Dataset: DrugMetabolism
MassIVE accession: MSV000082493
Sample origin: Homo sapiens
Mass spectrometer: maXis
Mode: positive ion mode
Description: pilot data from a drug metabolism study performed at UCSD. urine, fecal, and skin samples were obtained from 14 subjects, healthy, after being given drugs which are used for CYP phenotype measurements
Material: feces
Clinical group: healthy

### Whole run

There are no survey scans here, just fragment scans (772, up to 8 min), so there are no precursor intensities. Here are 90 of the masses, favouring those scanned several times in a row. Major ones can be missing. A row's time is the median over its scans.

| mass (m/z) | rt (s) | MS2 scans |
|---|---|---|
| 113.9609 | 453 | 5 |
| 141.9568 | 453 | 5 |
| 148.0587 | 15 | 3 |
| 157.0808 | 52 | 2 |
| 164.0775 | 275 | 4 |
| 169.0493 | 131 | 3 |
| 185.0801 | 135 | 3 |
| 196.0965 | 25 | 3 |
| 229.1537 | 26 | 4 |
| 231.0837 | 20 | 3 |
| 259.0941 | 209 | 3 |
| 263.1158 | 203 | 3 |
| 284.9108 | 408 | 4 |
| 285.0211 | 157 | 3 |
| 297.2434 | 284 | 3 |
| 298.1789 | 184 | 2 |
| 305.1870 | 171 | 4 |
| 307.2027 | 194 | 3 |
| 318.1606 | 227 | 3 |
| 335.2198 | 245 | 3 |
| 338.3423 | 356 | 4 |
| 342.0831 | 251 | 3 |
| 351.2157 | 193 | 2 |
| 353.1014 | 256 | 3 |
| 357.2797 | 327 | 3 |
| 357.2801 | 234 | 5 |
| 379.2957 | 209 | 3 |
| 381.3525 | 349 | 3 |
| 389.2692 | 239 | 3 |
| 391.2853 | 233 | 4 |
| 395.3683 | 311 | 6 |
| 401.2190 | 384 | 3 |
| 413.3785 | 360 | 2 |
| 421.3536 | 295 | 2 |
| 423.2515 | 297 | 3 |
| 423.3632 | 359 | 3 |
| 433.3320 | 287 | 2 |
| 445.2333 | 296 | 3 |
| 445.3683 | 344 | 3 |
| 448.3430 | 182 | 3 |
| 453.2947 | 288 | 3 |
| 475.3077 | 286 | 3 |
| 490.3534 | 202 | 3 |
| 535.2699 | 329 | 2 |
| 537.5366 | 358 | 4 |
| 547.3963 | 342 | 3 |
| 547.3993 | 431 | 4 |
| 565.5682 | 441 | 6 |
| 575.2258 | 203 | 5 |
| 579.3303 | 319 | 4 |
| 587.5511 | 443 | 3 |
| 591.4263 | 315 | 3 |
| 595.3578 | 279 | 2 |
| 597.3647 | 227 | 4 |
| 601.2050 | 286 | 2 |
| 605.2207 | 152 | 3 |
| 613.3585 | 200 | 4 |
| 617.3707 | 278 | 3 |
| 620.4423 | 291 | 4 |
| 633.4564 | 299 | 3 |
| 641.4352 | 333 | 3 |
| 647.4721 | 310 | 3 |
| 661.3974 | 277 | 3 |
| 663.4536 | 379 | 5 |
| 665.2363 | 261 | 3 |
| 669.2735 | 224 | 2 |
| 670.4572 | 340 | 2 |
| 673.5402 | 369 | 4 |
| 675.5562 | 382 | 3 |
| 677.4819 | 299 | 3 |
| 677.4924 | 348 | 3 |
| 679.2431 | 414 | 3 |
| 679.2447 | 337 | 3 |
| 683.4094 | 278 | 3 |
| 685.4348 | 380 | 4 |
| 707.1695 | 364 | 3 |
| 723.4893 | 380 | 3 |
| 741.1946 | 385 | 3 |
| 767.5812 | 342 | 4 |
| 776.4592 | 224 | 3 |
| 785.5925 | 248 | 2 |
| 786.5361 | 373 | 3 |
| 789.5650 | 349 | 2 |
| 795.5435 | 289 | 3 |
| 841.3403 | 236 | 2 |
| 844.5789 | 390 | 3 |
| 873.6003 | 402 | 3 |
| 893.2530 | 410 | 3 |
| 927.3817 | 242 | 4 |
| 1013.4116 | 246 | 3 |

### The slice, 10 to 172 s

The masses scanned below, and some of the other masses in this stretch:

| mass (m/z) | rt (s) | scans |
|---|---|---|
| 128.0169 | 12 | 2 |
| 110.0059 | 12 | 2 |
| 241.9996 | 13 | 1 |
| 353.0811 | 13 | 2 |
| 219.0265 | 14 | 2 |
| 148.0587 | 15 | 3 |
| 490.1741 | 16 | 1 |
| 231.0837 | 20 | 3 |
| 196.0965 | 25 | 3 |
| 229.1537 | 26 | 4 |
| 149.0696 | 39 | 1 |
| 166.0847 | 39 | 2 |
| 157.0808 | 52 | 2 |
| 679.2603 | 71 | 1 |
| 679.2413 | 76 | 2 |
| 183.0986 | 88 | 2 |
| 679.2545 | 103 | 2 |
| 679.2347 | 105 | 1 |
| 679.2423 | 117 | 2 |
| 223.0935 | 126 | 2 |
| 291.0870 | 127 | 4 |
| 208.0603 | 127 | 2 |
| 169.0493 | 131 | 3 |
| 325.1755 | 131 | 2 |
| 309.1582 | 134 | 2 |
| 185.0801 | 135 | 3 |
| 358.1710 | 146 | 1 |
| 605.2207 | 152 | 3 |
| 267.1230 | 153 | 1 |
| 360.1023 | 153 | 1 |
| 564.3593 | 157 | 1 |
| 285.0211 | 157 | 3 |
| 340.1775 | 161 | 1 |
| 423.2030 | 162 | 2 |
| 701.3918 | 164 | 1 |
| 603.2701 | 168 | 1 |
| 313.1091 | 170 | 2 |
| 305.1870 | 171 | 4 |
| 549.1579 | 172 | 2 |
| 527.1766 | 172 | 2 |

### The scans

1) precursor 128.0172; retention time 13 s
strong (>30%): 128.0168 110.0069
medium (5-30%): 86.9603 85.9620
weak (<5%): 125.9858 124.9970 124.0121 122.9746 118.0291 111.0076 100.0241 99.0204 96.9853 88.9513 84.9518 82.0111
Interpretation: C5H6NOS+; most likely C5H5NOS as [M+H]+. No structure assigned. (p = 0.90). Class: Pyridines and derivatives.
Fragment ions:
- 128.0168 precursor
- 110.0069 C5H4NS+
Possible structures for C5H5NOS [M+H]+ (probability):
- 0.23 Pyrithione, On1ccccc1=S
- 0.07 5-sulfanyl-1H-pyridin-2-one, O=c1ccc(S)c[nH]1
- 0.04 3-sulfanyl-1H-pyridin-2-one, O=c1[nH]cccc1S
- 0.03 3-hydroxy-1H-pyridine-2-thione, Oc1ccc[nH]c1=S
- 0.63 not listed

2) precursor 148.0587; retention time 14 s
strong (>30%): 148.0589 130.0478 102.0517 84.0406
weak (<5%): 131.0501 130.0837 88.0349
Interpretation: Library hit: glutamic acid; C5H9NO4; [M+H]+; NC(CCC(=O)O)C(=O)O. Compound class: Organic acids and derivatives > Carboxylic acids and derivatives.
Fragment ions:
- 148.0589 precursor
- 130.0478 C5H8NO3+

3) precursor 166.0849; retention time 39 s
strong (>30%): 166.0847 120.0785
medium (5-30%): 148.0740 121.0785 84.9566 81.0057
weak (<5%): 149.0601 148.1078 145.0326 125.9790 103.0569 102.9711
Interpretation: Tentatively Phenylalanine, NC(Cc1ccccc1)C(=O)O (C9H11NO2, [M+H]+). A better scan would help confirm this. (p = 0.67).
Fragment ions:
- 166.0847 precursor
- 149.0601 C9H9O2+
- 148.0740 C9H10NO+
- 120.0785 C8H10N+
Possible structures for C9H11NO2 [M+H]+ (probability):
- 0.67 Phenylalanine, NC(Cc1ccccc1)C(=O)O
- 0.33 not listed

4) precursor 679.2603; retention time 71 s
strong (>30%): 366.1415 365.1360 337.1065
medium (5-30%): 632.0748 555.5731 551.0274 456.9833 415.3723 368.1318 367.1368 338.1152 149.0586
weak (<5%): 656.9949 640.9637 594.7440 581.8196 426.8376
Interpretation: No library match. Candidate ion formulas, none certain: C33H43O15+ 0.46.

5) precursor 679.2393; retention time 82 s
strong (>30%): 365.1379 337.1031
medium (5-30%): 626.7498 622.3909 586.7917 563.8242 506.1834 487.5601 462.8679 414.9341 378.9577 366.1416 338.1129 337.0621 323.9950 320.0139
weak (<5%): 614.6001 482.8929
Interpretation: Ion formula probably C35H35N8O5S+. A better scan would help confirm this. (p = 0.64).
Possible structures for C35H34N8O5S [M+H]+ (probability):
- 0.09 [C-]#[N+]C(=Cc1cc2c(s1)-c1ccc(N(C)CCOC(=O)NCc3ccc(COc4nc(N)nc5nc[nH]c45)cc3)cc1C2(C)C)C(=O)OC
- 0.04 COC(=O)C(C#N)=Cc1cc2c(s1)-c1ccc(N(C)CCOC(=O)NCc3ccc(COc4nc(N)nc5nc[nH]c45)cc3)cc1C2(C)C
- 0.87 not listed

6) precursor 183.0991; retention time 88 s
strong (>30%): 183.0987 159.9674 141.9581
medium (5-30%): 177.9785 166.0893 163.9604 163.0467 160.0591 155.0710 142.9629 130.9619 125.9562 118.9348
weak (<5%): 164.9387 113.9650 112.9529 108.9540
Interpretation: Reads as inorganic or metal-containing ion. (p = 0.80)

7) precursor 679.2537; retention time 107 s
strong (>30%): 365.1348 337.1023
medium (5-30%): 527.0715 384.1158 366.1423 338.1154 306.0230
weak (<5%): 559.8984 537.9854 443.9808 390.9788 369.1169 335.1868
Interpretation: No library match. Candidate ion formulas, none certain: C33H43O15+ 0.10.

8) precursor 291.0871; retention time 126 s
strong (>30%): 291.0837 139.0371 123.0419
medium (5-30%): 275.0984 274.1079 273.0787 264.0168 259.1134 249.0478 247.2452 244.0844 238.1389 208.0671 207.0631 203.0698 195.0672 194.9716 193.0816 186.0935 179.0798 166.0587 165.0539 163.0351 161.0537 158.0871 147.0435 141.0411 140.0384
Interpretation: Tentatively epicatechin, Oc1cc(O)c2c(c1)OC(c1ccc(O)c(O)c1)C(O)C2 (C15H14O6, [M+H]+). A better scan would help confirm this. (p = 0.54).
Fragment ions:
- 291.0837 precursor
- 207.0631 C11H11O4+
- 203.0698 C12H11O3+
- 165.0539 C9H9O3+
- 147.0435 C9H7O2+
- 139.0371 C7H7O3+
- 123.0419 C7H7O2+
Possible structures for C15H14O6 [M+H]+ (probability):
- 0.54 epicatechin, Oc1cc(O)c2c(c1)OC(c1ccc(O)c(O)c1)C(O)C2
- 0.10 2-(2,3-dihydroxyphenyl)-3,4-dihydro-2H-chromene-3,5,7-triol, Oc1cc(O)c2c(c1)OC(c1cccc(O)c1O)C(O)C2
- 0.04 3`,4,4`,5,7-Pentahydroxyflavan, Oc1cc(O)c2c(c1)OC(c1ccc(O)c(O)c1)CC2O
- 0.32 not listed

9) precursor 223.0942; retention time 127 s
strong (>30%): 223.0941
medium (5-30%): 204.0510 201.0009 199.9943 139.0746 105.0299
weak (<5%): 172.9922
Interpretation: Ion formula probably C10H16NaO4+. A better scan would help confirm this.

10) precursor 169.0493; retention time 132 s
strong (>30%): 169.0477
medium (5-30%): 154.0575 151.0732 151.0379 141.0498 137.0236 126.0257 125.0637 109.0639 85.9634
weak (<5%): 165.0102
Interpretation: C8H9O4+; most likely C8H8O4 as [M+H]+. No structure assigned.

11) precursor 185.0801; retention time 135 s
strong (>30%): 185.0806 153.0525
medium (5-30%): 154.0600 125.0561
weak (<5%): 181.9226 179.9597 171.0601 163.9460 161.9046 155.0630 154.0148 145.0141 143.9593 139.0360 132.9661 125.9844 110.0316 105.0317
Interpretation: Ion formula C9H13O4+; adduct and structure open. A better scan would help confirm this.

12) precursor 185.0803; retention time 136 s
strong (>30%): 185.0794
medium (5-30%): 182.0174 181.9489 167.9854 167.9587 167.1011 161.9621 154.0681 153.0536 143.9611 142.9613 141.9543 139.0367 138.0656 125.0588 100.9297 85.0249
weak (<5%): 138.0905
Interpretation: Ion formula C9H13O4+; adduct and structure open. A better scan would help confirm this.

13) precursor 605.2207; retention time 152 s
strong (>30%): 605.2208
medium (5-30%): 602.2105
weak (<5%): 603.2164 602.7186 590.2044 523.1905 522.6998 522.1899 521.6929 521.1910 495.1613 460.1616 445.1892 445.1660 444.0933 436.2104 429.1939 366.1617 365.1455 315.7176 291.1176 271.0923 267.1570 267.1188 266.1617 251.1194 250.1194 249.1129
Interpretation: Ion formula C28H38NaO13+; adduct and structure open.

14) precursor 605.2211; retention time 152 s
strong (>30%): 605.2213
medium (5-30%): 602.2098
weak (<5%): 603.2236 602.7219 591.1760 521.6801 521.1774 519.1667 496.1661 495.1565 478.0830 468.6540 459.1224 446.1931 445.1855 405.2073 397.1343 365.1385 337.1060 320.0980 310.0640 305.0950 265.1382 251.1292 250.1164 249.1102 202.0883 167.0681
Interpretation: Ion formula C28H38NaO13+; adduct and structure open.

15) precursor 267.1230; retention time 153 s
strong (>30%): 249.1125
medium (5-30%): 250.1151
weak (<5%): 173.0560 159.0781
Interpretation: C14H19O5+; most likely C14H18O5 as [M+H]+. No structure assigned. (p = 0.94).
Fragment ions:
- 249.1125 C14H17O4+
- 159.0781 C11H11O+

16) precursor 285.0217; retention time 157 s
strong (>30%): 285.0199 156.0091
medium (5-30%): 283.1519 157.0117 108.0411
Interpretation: Tentatively Sulfaclozine, Nc1ccc(S(=O)(=O)Nc2cncc(Cl)n2)cc1 (C10H9ClN4O2S, [M+H]+). (p = 0.52). Class: Benzene and substituted derivatives. A better scan would help confirm this.
Possible structures for C10H9ClN4O2S [M+H]+ (probability):
- 0.52 Sulfaclozine, Nc1ccc(S(=O)(=O)Nc2cncc(Cl)n2)cc1
- 0.22 Sulfachloropyridazine, Nc1ccc(S(=O)(=O)Nc2ccc(Cl)nn2)cc1
- 0.26 not listed

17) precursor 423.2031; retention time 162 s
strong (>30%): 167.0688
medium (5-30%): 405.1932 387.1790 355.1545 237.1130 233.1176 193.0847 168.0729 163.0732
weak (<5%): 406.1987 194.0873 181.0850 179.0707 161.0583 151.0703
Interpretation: Tentatively 5,5'-Dimethoxysecoisolariciresinol, COc1cc(CC(CO)C(CO)Cc2cc(OC)c(O)c(OC)c2)cc(OC)c1O (C22H30O8, [M+H]+). (p = 0.57). Class: Dibenzylbutane lignans.
Fragment ions:
- 405.1932 C22H29O7+
- 387.1790 C22H27O6+
- 355.1545 C21H23O5+
- 237.1130 C13H17O4+
- 233.1176 C14H17O3+
- 193.0847 C11H13O3+
- 181.0850 C10H13O3+
- 179.0707 C10H11O3+
- 167.0688 C9H11O3+
- 163.0732 C10H11O2+
- 161.0583 C10H9O2+
Possible structures for C22H30O8 [M+H]+ (probability):
- 0.57 5,5'-Dimethoxysecoisolariciresinol, COc1cc(CC(CO)C(CO)Cc2cc(OC)c(O)c(OC)c2)cc(OC)c1O
- 0.43 not listed

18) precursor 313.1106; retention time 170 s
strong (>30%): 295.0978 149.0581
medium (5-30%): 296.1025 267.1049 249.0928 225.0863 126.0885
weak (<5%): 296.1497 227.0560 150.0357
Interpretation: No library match. No formula scored well. Neutral losses: H2O to 295.0978, CH2O2 to 267.1049.

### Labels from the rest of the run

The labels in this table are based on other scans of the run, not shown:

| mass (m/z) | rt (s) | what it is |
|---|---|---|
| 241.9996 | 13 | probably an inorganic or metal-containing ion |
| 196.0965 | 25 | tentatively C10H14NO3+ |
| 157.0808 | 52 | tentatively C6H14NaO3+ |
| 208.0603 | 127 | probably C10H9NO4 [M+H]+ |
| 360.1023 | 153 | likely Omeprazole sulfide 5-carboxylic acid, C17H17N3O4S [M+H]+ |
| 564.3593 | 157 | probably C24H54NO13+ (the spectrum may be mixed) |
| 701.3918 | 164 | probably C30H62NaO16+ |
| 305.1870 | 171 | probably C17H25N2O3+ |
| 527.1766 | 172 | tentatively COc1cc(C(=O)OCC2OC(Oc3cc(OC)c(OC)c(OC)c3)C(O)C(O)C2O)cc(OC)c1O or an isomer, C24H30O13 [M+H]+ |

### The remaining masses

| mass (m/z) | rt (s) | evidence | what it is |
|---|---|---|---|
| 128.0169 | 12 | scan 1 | probably C5H5NOS [M+H]+ |
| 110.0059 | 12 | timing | probably [M+H-H2O]+ of the molecule that gives 128.0169 (C5H5NOS) |
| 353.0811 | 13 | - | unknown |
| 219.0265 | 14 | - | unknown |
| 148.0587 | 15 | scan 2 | putatively glutamic acid, C5H9NO4 [M+H]+ |
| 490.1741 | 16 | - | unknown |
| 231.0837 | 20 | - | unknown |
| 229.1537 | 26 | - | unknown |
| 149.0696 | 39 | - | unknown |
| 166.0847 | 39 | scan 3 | tentatively Phenylalanine, C9H11NO2 [M+H]+ |
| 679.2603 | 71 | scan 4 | unknown |
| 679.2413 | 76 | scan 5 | tentatively C35H35N8O5S+ |
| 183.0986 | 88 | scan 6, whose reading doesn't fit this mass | unknown |
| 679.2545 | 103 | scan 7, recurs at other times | unknown (perhaps background, or a peak's tail) |
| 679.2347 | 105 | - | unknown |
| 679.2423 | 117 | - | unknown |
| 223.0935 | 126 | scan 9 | tentatively C10H16NaO4+ |
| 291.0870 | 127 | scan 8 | tentatively epicatechin, C15H14O6 [M+H]+ |
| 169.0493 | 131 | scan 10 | probably C8H8O4 [M+H]+ |
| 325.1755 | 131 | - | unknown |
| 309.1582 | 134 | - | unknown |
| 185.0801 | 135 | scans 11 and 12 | probably C9H13O4+ |
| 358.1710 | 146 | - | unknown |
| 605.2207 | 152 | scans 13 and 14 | probably C28H38NaO13+ |
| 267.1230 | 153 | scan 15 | probably C14H18O5 [M+H]+ |
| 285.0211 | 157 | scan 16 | tentatively Sulfaclozine, C10H9ClN4O2S [M+H]+, often an added standard |
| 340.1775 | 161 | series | probably a PEG-type polymer or detergent, in a series with steps of C2H4O |
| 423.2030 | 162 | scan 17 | tentatively 5,5'-Dimethoxysecoisolariciresinol, C22H30O8 [M+H]+ |
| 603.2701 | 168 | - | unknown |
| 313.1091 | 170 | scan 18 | unknown |
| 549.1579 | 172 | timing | probably [M+Na]+ of the molecule that gives 527.1766 (C24H30O13) |

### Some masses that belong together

- At 12 s, 2 masses probably come from one molecule, C5H5NOS: 128.0169 [M+H]+ and 110.0059 [M+H-H2O]+.
- At 172 s, 2 masses probably come from one molecule, tentatively COc1cc(C(=O)OCC2OC(Oc3cc(OC)c(OC)c(OC)c3)C(O)C(O)C2O)cc(OC)c1O or an isomer (C24H30O13): 527.1766 [M+H]+ and 549.1579 [M+Na]+.